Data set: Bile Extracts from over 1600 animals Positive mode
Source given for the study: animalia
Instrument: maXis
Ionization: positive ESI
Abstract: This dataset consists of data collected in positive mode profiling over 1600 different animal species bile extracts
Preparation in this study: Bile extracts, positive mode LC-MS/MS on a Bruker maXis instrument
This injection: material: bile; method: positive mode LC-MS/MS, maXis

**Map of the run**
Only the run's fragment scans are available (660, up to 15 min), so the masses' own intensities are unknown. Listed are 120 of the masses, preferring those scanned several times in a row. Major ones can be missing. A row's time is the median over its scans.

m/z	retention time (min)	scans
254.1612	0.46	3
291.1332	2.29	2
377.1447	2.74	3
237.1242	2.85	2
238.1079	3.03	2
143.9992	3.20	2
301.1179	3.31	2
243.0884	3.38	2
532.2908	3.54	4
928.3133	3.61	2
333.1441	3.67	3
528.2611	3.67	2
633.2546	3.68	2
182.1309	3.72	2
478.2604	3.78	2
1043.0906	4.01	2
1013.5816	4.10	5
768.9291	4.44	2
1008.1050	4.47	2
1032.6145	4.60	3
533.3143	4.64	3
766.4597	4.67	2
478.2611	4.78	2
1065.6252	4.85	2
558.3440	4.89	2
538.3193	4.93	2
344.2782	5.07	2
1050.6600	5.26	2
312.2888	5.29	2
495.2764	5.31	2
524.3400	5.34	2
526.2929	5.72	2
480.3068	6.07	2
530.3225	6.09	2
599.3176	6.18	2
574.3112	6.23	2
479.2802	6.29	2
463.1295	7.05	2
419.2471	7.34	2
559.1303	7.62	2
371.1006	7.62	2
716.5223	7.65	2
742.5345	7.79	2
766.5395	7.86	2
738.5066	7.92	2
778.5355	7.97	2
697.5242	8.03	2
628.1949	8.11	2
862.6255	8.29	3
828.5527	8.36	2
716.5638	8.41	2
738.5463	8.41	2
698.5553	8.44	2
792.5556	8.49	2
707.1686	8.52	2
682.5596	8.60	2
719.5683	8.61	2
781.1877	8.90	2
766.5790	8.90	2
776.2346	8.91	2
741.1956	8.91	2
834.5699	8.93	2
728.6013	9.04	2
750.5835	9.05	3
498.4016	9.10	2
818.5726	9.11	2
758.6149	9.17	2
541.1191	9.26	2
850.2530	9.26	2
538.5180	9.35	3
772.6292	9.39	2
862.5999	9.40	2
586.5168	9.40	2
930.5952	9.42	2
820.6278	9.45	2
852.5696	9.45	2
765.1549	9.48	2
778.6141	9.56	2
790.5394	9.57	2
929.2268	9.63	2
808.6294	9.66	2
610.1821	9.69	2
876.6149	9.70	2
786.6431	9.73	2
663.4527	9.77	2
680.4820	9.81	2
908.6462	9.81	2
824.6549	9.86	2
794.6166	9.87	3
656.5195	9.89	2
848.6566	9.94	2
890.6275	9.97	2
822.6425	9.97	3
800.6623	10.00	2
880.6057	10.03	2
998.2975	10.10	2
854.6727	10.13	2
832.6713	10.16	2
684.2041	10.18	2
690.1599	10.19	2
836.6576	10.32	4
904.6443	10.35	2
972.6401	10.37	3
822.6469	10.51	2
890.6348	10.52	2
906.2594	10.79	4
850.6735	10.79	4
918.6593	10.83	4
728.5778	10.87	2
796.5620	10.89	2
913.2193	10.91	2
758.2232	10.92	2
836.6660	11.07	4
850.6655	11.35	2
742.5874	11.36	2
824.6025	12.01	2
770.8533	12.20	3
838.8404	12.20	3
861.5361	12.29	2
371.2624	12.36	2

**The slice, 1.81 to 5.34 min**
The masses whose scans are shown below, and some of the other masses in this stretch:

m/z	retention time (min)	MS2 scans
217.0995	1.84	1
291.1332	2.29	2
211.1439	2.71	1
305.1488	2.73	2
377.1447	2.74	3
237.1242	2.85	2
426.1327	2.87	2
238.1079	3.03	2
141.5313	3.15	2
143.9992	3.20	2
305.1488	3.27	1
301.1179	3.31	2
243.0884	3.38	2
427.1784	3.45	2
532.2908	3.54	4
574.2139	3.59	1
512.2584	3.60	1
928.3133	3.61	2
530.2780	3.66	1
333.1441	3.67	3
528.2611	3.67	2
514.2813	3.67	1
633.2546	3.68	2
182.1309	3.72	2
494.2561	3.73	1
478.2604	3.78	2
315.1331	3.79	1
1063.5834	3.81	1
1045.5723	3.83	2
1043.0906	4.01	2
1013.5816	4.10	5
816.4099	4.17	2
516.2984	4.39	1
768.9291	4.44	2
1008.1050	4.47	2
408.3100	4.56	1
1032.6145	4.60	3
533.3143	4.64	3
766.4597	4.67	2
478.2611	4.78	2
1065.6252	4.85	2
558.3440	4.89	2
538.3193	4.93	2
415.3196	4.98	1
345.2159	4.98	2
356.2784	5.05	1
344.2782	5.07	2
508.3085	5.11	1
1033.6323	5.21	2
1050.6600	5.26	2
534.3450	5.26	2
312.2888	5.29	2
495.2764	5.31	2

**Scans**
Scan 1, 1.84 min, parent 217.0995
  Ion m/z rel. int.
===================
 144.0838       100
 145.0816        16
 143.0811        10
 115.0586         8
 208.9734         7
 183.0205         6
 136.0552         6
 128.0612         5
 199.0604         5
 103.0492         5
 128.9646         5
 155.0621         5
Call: Low-mass fragments fit 103.0492 C3H7N2O2+. Formula candidates: C9H17N2O2S+ 0.40.

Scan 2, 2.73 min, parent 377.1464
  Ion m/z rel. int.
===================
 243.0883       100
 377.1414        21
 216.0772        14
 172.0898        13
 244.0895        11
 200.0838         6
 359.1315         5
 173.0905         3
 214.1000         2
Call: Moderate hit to Riboflavin, Cc1cc2nc3c(=O)[nH]c(=O)nc-3n(CC(O)C(O)C(O)CO)c2cc1C; C17H20N4O6 as [M+H]+. The formula is firmer than the structure.
Peak assignments: 216.0772: C11H10N3O2+ | 243.0883: C12H11N4O2+ | 377.1414: precursor

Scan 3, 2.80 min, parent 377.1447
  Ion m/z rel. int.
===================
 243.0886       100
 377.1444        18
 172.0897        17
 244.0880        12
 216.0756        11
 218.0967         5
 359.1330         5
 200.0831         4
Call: Putatively Riboflavin (C17H20N4O6, [M+H]+): Cc1cc2nc3c(=O)[nH]c(=O)nc-3n(CC(O)C(O)C(O)CO)c2cc1C.
Peak assignments: 243.0886: C12H11N4O2+ | 359.1330: C17H19N4O5+ loss of H2O | 377.1444: precursor

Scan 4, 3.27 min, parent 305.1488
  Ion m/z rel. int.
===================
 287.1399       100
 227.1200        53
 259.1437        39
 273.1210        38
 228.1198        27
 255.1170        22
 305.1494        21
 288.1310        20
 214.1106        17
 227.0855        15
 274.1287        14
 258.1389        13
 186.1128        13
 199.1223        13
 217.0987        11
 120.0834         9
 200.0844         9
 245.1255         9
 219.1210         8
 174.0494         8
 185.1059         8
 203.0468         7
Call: Neutral losses: H2O to 287.1399, CH2O2 to 259.1437.

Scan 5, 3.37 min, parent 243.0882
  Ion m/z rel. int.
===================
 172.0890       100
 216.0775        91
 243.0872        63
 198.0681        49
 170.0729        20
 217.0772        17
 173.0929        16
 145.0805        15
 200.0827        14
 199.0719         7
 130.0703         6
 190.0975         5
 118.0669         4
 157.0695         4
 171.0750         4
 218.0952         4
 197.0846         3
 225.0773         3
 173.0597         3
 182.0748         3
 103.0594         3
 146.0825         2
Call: Level 2: lumichrome | C12H10N4O2 | [M+H]+ | c1(=O)[nH]c(=O)c2nc3cc(C)c(C)cc3nc2[nH]1.
Peak assignments: 200.0827: C11H10N3O+ loss of HNCO | 216.0775: C11H10N3O2+ loss of HCN | 243.0872: precursor

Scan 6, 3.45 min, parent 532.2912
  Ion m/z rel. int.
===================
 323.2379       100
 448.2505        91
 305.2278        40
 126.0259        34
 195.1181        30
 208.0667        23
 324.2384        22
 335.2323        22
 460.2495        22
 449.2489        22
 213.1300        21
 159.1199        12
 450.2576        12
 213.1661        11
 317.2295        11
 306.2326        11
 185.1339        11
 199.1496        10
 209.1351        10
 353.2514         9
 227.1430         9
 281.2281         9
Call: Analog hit: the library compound | CC(CC(=O)NCCS(=O)(=O)O)C1CCC2C3C(O)CC4CC(O)CCC4(C)C3CC(O)C12C | [M+H]+ | delta +30.0106 | +CH2O. 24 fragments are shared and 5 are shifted. Ion C26H46NO8S+, neutral C26H45NO8S. Treat the relationship as a lead only.
Peak assignments: 159.1199: C9H19S+ | 195.1181: C15H15+ | 213.1300: C12H21OS+ | 213.1661: C13H25S+ | 227.1430: C16H19O+ | 448.2505: C25H38NO4S+ | 460.2495: C26H38NO4S+

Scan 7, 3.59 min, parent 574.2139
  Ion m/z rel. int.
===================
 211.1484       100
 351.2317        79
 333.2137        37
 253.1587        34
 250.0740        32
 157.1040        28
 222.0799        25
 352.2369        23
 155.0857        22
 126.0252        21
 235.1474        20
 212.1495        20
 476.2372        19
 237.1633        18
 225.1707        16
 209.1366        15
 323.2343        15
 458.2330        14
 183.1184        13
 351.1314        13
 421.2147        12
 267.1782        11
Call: Neutral losses: H3PO4 to 476.2372. Low-mass fragments fit 155.0857 C12H11+. Formula candidates: C33H31F3N3OS+ 0.34.

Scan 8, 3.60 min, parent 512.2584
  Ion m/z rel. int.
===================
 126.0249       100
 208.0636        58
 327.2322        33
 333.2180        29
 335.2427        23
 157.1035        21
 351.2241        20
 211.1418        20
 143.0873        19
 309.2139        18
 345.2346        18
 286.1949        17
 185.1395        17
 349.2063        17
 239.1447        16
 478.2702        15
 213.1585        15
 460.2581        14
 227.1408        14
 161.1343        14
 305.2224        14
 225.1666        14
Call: Neutral losses: H2S to 478.2702.

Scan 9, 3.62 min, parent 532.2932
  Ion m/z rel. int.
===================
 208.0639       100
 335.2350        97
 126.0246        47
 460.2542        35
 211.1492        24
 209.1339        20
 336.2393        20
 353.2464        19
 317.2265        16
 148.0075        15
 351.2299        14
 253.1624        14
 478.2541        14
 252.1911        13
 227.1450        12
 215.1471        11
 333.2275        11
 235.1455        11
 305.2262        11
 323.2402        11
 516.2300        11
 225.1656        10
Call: C26H46NO8S+; most likely C26H45NO8S as [M+H]+. No structure assigned. (p = 0.95).
Peak assignments: 148.0075: C4H6NO3S+ | 208.0639: C7H14NO4S+ | 209.1339: C16H17+ | 211.1492: C16H19+ | 215.1471: C12H23OS+ | 225.1656: C14H25S+ | 227.1450: C13H23OS+ | 305.2262: C23H29+ | 317.2265: C24H29+ | 333.2275: C17H33O6+ | 335.2350: C24H31O+ | 351.2299: C24H31O2+ | 353.2464: C24H33O2+ | 460.2542: C26H38NO4S+

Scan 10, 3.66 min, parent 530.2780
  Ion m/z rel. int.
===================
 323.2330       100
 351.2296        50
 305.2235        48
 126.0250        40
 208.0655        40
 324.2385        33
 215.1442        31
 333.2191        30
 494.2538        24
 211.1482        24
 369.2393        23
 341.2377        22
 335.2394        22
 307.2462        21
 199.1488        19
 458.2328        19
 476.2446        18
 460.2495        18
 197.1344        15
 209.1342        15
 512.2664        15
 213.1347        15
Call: C26H44NO8S+; most likely C26H43NO8S as [M+H]+. No structure assigned. A better scan would help confirm this. (p = 0.86).
Peak assignments: 197.1344: C12H21S+ | 199.1488: C15H19+ | 209.1342: C13H21S+ | 211.1482: C16H19+ | 215.1442: C15H19O+ | 333.2191: C24H29O+ | 351.2296: C24H31O2+ | 369.2393: C24H33O3+ | 476.2446: C26H38NO5S+ loss of 3 H2O | 494.2538: C26H40NO6S+ loss of 2 H2O | 512.2664: C26H42NO7S+ loss of H2O
Possible structures for C26H43NO8S [M+H]+ (probability): CC(C=CC(=O)NCCS(=O)(=O)O)C1CCC2C3C(O)C(O)C4CC(O)CCC4(C)C3CC(O)C12C 0.24 | something else 0.76

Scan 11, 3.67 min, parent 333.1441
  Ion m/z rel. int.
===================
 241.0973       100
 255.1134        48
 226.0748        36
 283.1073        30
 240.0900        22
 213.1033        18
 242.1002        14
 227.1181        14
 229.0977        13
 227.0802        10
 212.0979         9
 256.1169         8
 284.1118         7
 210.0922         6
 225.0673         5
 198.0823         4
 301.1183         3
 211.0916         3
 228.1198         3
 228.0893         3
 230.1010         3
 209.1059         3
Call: C17H21N2O5+; most likely C17H20N2O5 as [M+H]+. No structure assigned. (p = 0.94).
Peak assignments: 210.0922: C14H12NO+ | 213.1033: C13H13N2O+ | 227.1181: C14H15N2O+ | 229.0977: C13H13N2O2+ | 241.0973: C14H13N2O2+ loss of C3H8O3 | 255.1134: C15H15N2O2+ loss of C2H6O3 | 283.1073: C16H15N2O3+

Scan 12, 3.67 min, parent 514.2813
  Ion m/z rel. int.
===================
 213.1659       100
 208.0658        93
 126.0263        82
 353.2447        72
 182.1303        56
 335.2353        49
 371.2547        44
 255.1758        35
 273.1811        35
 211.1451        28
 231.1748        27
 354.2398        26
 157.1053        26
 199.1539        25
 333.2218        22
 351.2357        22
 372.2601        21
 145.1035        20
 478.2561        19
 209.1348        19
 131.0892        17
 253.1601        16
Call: C26H44NO7S+; most likely C26H43NO7S as [M+H]+. No structure assigned. (p = 0.85).
Peak assignments: 131.0892: C7H15S+ | 145.1035: C8H17S+ | 157.1053: C9H17S+ | 209.1348: C13H21S+ | 213.1659: C13H25S+ | 231.1748: C16H23O+ | 335.2353: C24H31O+ | 353.2447: C24H33O2+
Possible structures for C26H43NO7S [M+H]+ (probability): 7-oxo-taurodeoxycholate, CC(CCC(=O)NCCS(=O)(=O)O)C1CCC2C3C(=O)CC4CC(O)CCC4(C)C3CC(O)C12C 0.12 | CC(C=CC(=O)NCCS(=O)(=O)O)C1CCC2C3C(O)C(O)C4CC(O)CCC4(C)C3CCC12C 0.06 | CC(CCC(=O)NCCS(=O)(=O)O)C1C(=O)CC2C3C(O)CC4CC(O)CCC4(C)C3CCC21C (in silico) 0.05 | something else 0.77

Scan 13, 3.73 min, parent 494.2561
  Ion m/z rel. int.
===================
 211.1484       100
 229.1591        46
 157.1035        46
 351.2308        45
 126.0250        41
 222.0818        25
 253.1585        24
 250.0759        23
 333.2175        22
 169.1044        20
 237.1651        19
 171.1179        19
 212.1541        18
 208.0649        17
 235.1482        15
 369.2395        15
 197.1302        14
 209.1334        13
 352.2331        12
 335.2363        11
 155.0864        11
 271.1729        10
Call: Comes out with scan 10, and the two masses fit one molecule, C26H43NO8S, as [M+H]+ there and [M+H-2H2O]+ here. That would make the ion C26H40NO6S+.
Peak assignments: 155.0864: C12H11+ | 157.1035: C9H17S+ | 169.1044: C10H17S+ | 171.1179: C13H15+ | 208.0649: C7H14NO4S+ | 209.1334: C16H17+ | 211.1484: C16H19+ | 229.1591: C16H21O+ | 235.1482: C18H19+ | 250.0759: C9H16NO5S+ | 253.1585: C18H21O+ | 271.1729: C15H27O2S+ | 335.2363: C24H31O+ | 351.2308: C24H31O2+ | 369.2395: C24H33O3+

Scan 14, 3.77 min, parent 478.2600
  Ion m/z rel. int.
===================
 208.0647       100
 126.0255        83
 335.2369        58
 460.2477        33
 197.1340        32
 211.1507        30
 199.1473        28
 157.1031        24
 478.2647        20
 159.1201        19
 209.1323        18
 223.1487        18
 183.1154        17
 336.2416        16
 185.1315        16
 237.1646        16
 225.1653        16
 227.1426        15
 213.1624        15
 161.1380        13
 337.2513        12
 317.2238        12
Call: C26H40NO5S+; most likely C26H43NO7S as [M+H-2H2O]+. No structure assigned. (p = 0.84).
Peak assignments: 159.1201: C9H19S+ | 183.1154: C14H15+ | 185.1315: C14H17+ | 199.1473: C15H19+ | 208.0647: C7H14NO4S+ | 209.1323: C16H17+ | 211.1507: C13H23S+ | 213.1624: C16H21+ | 223.1487: C17H19+ | 227.1426: C16H19O+ | 237.1646: C18H21+ | 317.2238: C24H29+ | 335.2369: C24H31O+ | 337.2513: C24H33O+ | 460.2477: C26H38NO4S+ loss of H2O | 478.2647: precursor
Possible structures for C26H43NO7S [M+H-2H2O]+ (probability): 7-oxo-taurodeoxycholate, CC(CCC(=O)NCCS(=O)(=O)O)C1CCC2C3C(=O)CC4CC(O)CCC4(C)C3CC(O)C12C 0.12 | something else 0.88

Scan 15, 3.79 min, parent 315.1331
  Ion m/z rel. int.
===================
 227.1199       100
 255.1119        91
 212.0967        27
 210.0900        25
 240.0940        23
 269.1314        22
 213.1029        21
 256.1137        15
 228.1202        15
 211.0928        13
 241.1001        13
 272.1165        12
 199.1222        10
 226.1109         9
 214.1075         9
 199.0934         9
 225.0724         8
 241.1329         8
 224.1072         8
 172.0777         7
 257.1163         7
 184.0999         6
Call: Ion formula C17H19N2O4+; adduct and structure open. A better scan would help confirm this.

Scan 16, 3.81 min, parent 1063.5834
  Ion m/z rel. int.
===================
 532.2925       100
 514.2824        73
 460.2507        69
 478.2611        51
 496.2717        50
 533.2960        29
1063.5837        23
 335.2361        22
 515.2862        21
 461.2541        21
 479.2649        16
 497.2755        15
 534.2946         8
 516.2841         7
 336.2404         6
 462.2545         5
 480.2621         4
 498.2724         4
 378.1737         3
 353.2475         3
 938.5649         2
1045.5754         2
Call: Ion formula C52H91N2O16S2+; adduct and structure open. (p = 0.94) Likely class: Steroids and steroid derivatives.

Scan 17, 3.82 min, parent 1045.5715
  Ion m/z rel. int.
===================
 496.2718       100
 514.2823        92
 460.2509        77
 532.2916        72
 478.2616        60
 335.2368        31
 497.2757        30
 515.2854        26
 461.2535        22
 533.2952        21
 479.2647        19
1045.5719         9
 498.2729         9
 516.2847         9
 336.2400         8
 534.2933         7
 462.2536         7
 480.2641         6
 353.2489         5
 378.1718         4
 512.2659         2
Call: Best ion formula, uncertain: C52H89N2O15S2+. Another ion of the same compound would help confirm this. (p = 0.74)

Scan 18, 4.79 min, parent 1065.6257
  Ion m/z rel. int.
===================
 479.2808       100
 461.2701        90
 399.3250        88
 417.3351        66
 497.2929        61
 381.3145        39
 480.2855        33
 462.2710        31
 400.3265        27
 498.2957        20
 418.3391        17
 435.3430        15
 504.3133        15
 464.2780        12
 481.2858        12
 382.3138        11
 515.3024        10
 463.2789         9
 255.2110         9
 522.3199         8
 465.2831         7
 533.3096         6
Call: Ion formula C54H97O16S2+; adduct and structure open. (p = 0.96).
Peak assignments: 255.2110: C19H27+ | 381.3145: C27H41O+ | 399.3250: C27H43O2+ | 417.3351: C27H45O3+
Possible structures for C27H48O8S [2M+H]+ (probability): CC(CCCC(C)C1CCC2C3C(O)CC4CC(O)C(O)CC4(C)C3CC(O)C12C)COS(=O)(=O)O (in silico) 0.07 | CC(CCCC(C)C1CC(O)C2C3CC(O)C4(O)CC(O)CCC4(C)C3CCC12C)COS(=O)(=O)O 0.04 | something else 0.89

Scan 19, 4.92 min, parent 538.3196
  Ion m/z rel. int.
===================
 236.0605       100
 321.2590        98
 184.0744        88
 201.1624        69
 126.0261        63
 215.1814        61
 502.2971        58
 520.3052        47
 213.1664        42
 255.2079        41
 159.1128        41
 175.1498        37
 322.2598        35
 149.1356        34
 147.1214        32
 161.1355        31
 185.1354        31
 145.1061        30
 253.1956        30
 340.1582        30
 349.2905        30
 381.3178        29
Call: Precursor ion composition C29H48NO6S+; no structure assigned.
Peak assignments: 161.1355: C9H21S+ | 185.1354: C11H21S+ | 201.1624: C15H21+ | 213.1664: C13H25S+ | 215.1814: C13H27S+ | 236.0605: C8H14NO5S+ | 253.1956: C19H25+ | 340.1582: C17H26NO4S+ | 502.2971: C29H44NO4S+ loss of 2 H2O | 520.3052: C29H46NO5S+ loss of H2O

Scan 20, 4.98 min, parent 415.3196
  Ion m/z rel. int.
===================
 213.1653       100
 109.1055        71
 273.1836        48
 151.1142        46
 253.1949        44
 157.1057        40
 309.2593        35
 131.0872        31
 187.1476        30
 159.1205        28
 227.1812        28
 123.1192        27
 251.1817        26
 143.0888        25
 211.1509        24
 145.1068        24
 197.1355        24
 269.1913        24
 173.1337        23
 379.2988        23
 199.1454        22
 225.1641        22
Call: Ion formula C27H43O3+; adduct and structure open. Much of the strong signal is not assigned to this ion.

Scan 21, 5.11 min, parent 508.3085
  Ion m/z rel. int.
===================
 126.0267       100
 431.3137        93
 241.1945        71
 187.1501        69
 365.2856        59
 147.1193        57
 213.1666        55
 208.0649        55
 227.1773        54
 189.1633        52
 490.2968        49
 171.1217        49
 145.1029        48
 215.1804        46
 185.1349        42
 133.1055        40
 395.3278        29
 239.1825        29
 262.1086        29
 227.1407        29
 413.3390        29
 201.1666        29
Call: Ion formula C28H46NO5S+; adduct and structure open. (p = 0.99).
Peak assignments: 133.1055: C7H17S+ | 147.1193: C8H19S+ | 185.1349: C11H21S+ | 187.1501: C11H23S+ | 189.1633: C14H21+ | 201.1666: C12H25S+ | 208.0649: C7H14NO4S+ | 213.1666: C13H25S+ | 215.1804: C16H23+ | 239.1825: C15H27S+ | 241.1945: C18H25+ | 413.3390: C28H45O2+ loss of HNO3S | 431.3137: C27H43O4+ loss of CH3NOS | 490.2968: C28H44NO4S+ loss of H2O
Possible structures for C28H49NO7S [M+H-2H2O]+ (probability): CCC1C(O)C2C3CCC(C(C)CCC(=O)NCCS(=O)(=O)O)C3(C)CC(O)C2C2(C)CCC(O)CC12 0.06 | CCC1C(O)C2C(CC(O)C3(C)C(C(C)CCC(=O)NCCS(=O)(=O)O)CCC23)C2(C)CCC(O)CC12 (in silico) 0.04 | something else 0.90

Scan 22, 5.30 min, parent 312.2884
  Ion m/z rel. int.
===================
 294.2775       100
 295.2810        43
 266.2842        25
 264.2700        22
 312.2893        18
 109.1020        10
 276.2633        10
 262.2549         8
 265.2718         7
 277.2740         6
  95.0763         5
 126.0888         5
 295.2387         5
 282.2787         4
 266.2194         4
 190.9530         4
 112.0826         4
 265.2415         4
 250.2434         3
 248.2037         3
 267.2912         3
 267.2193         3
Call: Ion formula C19H38NO2+; adduct and structure open. (p = 1.00).
Peak assignments: 109.1020: C8H13+ | 262.2549: C18H32N+ | 264.2700: C18H34N+ loss of CH4O2 | 266.2842: C18H36N+ loss of CH2O2 | 282.2787: C18H36NO+ loss of CH2O | 294.2775: C19H36NO+ loss of H2O | 312.2893: precursor

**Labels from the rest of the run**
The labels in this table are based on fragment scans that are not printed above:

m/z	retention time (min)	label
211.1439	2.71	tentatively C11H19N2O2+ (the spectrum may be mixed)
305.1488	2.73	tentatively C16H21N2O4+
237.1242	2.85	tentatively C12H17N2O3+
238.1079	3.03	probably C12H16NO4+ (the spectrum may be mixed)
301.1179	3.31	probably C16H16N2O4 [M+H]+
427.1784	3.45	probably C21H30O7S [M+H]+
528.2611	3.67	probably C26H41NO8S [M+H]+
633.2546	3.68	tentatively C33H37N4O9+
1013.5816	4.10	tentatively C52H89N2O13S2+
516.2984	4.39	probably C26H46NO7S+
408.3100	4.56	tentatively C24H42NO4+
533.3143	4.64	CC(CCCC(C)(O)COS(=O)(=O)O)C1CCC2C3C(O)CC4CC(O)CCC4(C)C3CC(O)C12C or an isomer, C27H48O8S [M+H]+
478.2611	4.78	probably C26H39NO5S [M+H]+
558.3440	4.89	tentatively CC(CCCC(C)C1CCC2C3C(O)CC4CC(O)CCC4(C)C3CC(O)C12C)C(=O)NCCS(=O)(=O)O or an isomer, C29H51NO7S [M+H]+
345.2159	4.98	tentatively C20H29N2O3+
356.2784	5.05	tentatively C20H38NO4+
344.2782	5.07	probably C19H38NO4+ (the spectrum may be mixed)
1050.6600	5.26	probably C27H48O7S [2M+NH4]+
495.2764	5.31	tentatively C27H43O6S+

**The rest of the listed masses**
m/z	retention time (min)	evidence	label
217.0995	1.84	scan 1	not assigned
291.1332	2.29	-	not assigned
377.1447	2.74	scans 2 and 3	putatively Riboflavin, C17H20N4O6 [M+H]+
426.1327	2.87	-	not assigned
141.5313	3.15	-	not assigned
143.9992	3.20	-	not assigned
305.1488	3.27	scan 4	not assigned
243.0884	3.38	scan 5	putatively lumichrome, C12H10N4O2 [M+H]+
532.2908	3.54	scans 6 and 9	probably C26H45NO8S [M+H]+
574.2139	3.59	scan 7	not assigned
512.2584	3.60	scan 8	not assigned
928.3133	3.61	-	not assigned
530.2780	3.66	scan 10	probably C26H43NO8S [M+H]+
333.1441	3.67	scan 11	probably C17H20N2O5 [M+H]+
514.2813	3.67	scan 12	probably C26H43NO7S [M+H]+
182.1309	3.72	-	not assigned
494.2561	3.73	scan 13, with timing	probably [M+H-2H2O]+ of the molecule that gives 530.2780 (C26H43NO8S)
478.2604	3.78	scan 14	probably C26H43NO7S [M+H-2H2O]+
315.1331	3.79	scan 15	probably C17H19N2O4+
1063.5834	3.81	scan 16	C52H91N2O16S2+
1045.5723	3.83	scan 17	tentatively C52H89N2O15S2+
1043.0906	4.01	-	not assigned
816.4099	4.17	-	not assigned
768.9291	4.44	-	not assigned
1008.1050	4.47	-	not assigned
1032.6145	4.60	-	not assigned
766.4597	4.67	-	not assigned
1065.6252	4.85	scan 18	C54H97O16S2+
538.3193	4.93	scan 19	C29H48NO6S+
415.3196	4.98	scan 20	probably C27H43O3+ (the spectrum may be mixed)
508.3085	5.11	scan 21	C28H46NO5S+
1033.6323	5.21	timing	probably [2M+H]+ of the molecule that gives 1050.6600 (C27H48O7S)
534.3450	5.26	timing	probably [M+NH4]+ of the molecule that gives 1050.6600 (C27H48O7S)
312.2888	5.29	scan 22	C19H38NO2+

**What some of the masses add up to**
- At 3.66 min, 2 masses probably come from one molecule, C26H43NO8S: 530.2780 [M+H]+ and 494.2561 [M+H-2H2O]+.
- At 5.26 min, 3 masses probably come from one molecule, C27H48O7S: 1050.6600 [2M+NH4]+, 534.3450 [M+NH4]+ and 1033.6323 [2M+H]+.